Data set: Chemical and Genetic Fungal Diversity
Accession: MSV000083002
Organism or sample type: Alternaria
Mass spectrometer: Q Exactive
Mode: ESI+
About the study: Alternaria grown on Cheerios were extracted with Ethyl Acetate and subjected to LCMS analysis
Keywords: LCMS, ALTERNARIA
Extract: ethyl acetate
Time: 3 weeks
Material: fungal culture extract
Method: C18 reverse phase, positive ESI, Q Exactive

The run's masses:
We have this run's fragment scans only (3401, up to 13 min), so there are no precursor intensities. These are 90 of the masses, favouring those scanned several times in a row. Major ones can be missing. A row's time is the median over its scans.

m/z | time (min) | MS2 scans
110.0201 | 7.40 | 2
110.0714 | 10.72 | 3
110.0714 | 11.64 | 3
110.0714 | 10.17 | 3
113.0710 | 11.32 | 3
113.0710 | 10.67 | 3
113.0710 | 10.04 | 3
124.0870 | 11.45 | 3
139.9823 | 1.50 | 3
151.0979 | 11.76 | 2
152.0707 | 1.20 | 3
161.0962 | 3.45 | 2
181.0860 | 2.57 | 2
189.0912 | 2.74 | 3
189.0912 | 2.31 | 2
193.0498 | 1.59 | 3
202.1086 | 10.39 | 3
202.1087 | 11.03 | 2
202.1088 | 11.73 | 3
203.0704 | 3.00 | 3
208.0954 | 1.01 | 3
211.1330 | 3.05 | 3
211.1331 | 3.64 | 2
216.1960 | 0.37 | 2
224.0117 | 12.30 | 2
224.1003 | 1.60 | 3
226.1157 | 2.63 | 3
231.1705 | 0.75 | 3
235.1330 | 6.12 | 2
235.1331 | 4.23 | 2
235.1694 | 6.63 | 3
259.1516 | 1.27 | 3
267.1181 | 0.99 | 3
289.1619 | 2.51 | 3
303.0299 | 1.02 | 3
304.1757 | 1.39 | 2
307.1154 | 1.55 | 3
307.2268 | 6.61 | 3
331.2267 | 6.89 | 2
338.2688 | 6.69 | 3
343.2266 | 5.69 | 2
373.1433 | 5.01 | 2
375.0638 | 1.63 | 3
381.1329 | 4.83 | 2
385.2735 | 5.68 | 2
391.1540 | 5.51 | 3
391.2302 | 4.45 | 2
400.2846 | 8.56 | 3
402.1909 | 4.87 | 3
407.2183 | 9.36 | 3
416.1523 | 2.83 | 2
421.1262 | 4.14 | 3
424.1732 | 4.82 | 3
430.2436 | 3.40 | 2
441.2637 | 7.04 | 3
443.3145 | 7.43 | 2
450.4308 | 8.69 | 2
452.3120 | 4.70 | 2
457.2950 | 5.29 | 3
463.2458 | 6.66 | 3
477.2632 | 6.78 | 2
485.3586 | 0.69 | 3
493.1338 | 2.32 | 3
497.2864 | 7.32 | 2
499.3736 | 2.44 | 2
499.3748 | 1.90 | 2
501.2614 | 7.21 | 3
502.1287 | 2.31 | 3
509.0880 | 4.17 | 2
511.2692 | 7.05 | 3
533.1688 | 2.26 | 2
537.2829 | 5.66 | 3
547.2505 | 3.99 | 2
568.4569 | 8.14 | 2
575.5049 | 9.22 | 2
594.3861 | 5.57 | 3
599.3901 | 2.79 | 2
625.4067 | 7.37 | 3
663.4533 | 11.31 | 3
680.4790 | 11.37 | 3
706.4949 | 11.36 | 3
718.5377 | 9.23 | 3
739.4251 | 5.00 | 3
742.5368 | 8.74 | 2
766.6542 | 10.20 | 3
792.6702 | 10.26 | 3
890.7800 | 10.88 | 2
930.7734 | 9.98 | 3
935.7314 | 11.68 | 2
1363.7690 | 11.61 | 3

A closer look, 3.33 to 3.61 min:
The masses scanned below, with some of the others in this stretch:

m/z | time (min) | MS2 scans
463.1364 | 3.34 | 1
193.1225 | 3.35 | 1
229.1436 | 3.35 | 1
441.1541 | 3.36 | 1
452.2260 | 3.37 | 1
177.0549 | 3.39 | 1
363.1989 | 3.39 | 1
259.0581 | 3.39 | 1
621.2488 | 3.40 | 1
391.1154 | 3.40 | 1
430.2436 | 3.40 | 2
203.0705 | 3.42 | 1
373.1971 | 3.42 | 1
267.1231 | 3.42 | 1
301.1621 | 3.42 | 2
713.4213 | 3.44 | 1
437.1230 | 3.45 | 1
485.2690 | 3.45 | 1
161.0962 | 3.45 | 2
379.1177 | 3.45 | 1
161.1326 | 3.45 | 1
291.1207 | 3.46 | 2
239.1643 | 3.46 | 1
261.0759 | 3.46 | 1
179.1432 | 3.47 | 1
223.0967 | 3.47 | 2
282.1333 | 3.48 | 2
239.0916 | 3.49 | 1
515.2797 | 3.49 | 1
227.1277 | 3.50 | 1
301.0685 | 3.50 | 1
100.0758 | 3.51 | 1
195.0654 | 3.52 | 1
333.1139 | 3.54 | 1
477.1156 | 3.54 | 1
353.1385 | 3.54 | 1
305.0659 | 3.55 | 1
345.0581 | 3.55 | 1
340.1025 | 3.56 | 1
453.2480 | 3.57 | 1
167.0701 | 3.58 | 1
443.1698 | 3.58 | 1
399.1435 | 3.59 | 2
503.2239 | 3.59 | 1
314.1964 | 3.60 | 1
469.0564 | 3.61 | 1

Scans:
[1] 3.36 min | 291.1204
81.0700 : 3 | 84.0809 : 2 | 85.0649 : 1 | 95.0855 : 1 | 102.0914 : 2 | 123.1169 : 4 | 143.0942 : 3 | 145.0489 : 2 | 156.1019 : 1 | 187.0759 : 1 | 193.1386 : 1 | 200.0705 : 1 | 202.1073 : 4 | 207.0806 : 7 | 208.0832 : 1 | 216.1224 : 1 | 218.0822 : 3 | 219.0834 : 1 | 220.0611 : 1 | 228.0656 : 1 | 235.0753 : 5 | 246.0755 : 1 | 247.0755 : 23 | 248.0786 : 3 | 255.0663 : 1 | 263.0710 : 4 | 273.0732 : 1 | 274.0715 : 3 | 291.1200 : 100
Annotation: Best ion formula, uncertain: C14H20NaO5+. This scan alone may not settle the call.

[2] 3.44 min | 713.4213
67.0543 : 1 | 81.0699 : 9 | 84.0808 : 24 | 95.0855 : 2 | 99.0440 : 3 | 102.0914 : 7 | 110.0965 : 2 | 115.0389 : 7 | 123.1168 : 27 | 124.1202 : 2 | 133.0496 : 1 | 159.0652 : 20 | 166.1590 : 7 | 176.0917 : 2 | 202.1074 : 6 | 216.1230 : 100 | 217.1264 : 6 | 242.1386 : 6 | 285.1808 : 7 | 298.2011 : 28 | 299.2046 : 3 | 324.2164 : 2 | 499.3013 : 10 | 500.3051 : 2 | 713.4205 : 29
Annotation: Best ion formula, uncertain: C36H61N2O12+.

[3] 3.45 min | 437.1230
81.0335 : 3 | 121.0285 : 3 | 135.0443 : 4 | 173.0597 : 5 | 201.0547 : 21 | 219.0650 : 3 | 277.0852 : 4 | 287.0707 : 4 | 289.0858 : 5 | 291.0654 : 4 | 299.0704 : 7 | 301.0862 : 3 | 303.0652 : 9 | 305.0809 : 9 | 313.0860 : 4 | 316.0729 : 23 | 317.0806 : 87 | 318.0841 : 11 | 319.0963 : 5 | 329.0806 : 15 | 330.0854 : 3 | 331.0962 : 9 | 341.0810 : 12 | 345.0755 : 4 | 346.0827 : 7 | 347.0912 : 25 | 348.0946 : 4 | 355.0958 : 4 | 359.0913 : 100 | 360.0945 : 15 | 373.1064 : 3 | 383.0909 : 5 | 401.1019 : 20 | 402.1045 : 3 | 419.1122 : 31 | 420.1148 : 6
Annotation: Composition C24H21O8+; not identified further.

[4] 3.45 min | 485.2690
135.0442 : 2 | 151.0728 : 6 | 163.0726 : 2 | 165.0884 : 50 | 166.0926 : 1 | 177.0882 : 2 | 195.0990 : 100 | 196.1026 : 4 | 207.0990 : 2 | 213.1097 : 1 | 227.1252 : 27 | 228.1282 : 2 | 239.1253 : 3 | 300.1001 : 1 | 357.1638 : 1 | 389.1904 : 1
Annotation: Unknown.

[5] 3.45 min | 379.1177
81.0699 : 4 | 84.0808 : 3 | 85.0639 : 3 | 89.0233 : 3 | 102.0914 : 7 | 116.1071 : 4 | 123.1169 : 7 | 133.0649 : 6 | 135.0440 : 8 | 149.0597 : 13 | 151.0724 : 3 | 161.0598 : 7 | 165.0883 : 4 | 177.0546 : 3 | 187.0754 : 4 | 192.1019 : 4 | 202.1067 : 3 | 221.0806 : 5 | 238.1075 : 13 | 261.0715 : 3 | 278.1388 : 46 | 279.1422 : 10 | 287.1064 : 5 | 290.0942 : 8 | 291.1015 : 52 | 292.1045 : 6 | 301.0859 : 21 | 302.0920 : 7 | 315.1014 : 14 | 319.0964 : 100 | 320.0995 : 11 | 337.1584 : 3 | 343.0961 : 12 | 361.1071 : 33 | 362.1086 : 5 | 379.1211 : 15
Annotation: Composition C22H19O6+; not identified further.

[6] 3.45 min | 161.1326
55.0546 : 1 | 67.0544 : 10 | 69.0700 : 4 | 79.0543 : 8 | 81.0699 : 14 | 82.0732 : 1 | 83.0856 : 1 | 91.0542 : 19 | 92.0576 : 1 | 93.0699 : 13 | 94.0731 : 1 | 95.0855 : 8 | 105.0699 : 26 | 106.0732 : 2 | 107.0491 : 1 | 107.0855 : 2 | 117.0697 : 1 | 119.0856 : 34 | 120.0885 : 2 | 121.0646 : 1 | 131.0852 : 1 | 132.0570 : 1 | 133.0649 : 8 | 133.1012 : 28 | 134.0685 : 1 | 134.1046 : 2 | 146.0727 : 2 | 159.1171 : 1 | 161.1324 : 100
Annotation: Composition C12H17+; not identified further.

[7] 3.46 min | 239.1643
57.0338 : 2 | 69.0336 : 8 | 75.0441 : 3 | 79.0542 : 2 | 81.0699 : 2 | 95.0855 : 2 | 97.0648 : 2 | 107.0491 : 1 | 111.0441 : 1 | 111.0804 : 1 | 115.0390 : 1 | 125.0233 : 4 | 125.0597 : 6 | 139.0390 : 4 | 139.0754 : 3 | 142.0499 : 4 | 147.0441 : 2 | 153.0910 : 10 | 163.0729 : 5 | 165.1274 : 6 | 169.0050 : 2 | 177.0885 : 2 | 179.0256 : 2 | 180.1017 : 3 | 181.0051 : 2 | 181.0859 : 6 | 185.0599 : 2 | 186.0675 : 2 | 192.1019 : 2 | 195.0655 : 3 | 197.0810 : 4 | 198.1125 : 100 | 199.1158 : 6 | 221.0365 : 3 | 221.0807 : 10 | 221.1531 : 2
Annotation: Best ion formula, uncertain: C14H23O3+. Much of the strong signal is not assigned to this ion.

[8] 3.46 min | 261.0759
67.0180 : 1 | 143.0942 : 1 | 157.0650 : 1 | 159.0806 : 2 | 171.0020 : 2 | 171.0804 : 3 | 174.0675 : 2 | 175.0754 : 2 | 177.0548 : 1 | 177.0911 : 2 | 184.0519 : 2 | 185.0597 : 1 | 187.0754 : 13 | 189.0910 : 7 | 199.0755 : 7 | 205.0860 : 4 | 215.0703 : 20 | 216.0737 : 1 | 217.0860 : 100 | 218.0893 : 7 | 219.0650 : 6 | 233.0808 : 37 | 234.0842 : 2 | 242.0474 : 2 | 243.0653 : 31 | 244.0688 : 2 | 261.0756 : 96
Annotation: Composition C14H13O5+; not identified further.

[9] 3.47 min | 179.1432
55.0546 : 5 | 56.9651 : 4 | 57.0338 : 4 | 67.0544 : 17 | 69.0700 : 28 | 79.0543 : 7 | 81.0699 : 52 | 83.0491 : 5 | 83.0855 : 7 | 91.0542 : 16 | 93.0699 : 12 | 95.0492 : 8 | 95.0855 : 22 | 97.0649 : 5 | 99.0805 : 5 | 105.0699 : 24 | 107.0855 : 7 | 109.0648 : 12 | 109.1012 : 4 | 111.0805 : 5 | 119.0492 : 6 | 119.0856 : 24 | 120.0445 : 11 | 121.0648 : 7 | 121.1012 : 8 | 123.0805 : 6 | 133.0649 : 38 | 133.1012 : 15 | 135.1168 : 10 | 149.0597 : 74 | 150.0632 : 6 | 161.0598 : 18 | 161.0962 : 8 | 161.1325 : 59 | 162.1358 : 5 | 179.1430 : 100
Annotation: Precursor loses H2O to 161.1325, C2H6O to 133.1012. Composition C12H19O+; not identified further.

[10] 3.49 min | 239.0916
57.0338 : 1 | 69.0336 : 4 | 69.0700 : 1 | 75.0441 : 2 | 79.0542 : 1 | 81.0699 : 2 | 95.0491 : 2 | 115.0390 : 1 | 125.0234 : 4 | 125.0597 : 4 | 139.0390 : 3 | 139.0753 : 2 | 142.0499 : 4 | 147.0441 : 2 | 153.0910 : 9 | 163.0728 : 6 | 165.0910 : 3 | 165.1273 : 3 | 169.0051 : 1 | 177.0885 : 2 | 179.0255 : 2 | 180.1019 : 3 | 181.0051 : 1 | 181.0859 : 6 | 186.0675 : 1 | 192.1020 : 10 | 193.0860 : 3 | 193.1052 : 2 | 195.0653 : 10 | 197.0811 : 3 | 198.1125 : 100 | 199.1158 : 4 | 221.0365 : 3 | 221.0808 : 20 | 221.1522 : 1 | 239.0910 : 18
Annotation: Precursor loses H2O to 221.0808. Ion C12H15O5+, likely [M+H]+ of C12H14O5; structure open. Much of the strong signal is not assigned to this ion.

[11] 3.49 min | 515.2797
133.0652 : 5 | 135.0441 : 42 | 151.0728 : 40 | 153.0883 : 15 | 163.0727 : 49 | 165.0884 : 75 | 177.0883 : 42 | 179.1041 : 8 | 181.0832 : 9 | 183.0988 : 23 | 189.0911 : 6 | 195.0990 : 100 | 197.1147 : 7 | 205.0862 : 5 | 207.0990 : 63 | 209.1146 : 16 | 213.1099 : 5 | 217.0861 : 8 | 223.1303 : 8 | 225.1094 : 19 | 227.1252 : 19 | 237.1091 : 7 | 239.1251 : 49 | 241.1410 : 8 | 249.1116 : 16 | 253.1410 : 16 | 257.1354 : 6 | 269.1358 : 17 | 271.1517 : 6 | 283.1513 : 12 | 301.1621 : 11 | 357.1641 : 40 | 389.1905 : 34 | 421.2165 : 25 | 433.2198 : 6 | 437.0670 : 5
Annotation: No annotation.

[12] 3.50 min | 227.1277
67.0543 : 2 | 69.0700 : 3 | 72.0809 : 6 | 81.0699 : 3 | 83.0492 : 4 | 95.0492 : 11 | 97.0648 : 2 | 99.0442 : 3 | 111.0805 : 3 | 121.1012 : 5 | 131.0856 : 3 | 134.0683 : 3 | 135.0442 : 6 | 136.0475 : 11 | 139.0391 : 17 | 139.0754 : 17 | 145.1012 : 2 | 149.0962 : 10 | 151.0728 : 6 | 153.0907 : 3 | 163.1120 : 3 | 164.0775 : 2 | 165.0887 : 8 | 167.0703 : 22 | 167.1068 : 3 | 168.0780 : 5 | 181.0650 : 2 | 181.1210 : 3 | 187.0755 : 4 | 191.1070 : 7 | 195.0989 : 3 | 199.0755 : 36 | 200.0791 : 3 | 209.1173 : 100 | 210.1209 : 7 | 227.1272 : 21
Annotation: Ion C12H19O4+, likely [M+H]+ of C12H18O4; structure open. Likely class: Pyrans.
Ranked candidates for C12H18O4 [M+H]+: 0.31 Scopupyrone, COc1cc(C(C)CC(C)O)oc(=O)c1C | 0.69 none of these

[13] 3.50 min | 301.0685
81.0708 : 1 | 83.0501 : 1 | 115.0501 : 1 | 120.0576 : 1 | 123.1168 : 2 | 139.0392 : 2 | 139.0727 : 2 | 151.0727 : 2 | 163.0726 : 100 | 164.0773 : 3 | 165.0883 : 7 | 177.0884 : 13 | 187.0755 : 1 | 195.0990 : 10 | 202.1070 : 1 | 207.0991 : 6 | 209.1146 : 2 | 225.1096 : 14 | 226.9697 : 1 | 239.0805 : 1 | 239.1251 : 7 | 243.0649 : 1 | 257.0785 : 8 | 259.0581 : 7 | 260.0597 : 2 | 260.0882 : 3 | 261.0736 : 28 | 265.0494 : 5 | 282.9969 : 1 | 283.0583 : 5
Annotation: Ion C14H14NaO6+, likely [M+Na]+ of C14H14O6; structure open.

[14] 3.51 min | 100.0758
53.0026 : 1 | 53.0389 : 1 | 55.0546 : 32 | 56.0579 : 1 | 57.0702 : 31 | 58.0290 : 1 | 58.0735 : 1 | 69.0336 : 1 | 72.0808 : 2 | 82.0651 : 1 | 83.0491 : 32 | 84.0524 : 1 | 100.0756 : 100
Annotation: Composition C5H10NO+; not identified further.

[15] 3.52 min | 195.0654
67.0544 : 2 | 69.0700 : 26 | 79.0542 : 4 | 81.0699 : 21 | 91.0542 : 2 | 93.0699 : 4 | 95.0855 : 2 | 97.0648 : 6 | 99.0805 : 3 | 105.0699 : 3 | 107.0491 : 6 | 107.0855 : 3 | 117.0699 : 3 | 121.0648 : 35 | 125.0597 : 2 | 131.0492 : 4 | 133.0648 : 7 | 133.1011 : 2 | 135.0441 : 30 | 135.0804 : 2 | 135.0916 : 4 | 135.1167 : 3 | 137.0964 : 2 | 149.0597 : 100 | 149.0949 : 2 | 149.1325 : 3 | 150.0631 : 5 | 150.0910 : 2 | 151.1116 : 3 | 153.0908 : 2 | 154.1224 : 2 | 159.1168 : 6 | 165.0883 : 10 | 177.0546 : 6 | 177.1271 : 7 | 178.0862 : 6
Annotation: Ion C10H11O4+, likely [M+H]+ of C10H10O4; structure open.

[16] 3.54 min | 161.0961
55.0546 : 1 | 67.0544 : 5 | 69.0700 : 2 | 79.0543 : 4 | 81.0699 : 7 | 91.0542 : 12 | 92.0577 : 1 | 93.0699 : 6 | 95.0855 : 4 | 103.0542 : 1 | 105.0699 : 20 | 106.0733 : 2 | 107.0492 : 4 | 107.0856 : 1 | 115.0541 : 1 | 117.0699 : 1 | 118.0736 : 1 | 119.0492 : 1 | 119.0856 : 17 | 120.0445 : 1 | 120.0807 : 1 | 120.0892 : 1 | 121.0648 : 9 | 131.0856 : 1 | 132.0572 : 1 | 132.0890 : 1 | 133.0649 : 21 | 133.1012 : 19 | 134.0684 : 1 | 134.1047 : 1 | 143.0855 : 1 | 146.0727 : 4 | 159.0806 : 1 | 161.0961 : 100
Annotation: Composition C11H13O+; not identified further.

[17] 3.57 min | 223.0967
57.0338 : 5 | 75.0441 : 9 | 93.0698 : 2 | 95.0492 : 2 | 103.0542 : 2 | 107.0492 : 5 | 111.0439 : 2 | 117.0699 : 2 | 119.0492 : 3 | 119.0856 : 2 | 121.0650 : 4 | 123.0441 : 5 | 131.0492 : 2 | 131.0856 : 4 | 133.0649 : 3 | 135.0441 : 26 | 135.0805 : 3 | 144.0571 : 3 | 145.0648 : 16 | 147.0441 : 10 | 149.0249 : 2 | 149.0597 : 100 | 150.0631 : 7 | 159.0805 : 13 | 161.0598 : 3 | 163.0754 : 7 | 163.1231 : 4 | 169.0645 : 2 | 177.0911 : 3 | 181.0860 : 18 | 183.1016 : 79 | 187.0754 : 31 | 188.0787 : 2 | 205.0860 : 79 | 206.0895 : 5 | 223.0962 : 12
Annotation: Composition C12H15O4+; not identified further.

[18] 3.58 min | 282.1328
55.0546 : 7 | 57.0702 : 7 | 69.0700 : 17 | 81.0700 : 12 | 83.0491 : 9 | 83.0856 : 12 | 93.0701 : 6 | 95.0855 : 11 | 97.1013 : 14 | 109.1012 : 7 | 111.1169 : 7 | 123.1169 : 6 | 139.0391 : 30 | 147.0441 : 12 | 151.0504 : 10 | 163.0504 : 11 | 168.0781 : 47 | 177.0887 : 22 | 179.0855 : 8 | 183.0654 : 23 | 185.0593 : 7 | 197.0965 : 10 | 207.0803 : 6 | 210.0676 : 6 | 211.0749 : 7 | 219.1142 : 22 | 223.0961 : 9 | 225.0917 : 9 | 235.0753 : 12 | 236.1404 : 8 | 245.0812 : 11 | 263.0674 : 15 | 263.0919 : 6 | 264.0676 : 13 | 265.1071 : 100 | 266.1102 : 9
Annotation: Precursor loses NH3 to 265.1071. Best ion formula, uncertain: C14H20NO5+. Another ion of the same compound would help confirm this.

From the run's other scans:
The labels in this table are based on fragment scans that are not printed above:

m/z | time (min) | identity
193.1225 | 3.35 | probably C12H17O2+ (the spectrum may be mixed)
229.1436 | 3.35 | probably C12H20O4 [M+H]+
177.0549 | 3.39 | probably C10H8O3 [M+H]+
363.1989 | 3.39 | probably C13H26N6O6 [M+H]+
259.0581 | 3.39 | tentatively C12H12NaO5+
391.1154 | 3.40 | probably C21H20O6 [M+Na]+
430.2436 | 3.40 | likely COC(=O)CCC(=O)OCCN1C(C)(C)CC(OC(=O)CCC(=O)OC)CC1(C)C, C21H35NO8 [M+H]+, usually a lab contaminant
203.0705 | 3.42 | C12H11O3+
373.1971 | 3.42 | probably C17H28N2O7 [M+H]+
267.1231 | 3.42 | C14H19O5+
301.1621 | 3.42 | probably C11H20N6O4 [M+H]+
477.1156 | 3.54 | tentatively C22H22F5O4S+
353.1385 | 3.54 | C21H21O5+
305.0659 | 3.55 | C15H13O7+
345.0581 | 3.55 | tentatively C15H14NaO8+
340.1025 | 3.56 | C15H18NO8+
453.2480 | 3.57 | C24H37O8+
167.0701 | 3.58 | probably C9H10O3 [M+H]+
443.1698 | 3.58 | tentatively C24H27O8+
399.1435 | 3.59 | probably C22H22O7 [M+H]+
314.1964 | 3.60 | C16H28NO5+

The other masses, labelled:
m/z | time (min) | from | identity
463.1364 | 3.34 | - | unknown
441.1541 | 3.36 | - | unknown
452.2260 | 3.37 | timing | probably [M+Na]+ of the molecule that gives 430.2436 (C21H35NO8), usually a lab contaminant
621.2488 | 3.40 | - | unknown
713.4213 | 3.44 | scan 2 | tentatively C36H61N2O12+
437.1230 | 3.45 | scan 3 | C24H21O8+
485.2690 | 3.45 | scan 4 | unknown
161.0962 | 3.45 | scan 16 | C11H13O+
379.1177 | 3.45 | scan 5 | C22H19O6+
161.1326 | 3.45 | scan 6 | C12H17+
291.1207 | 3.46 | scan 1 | tentatively C14H20NaO5+
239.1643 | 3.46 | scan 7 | tentatively C14H23O3+ (the spectrum may be mixed)
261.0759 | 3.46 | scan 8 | C14H13O5+
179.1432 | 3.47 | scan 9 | C12H19O+
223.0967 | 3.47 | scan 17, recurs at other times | C12H15O4+ (perhaps background, or a peak's tail)
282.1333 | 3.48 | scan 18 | tentatively C14H20NO5+
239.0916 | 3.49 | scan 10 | probably C12H14O5 [M+H]+ (the spectrum may be mixed)
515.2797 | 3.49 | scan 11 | unknown
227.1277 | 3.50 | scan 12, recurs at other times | probably C12H18O4 [M+H]+ (perhaps background, or a peak's tail)
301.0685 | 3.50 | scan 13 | probably C14H14O6 [M+Na]+
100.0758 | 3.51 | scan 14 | C5H10NO+
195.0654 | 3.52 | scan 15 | probably C10H10O4 [M+H]+
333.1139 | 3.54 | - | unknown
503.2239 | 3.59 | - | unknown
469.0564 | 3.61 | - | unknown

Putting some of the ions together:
- At 3.40 min, 2 masses probably come from one molecule, likely COC(=O)CCC(=O)OCCN1C(C)(C)CC(OC(=O)CCC(=O)OC)CC1(C)C (C21H35NO8), usually a lab contaminant: 430.2436 [M+H]+ and 452.2260 [M+Na]+.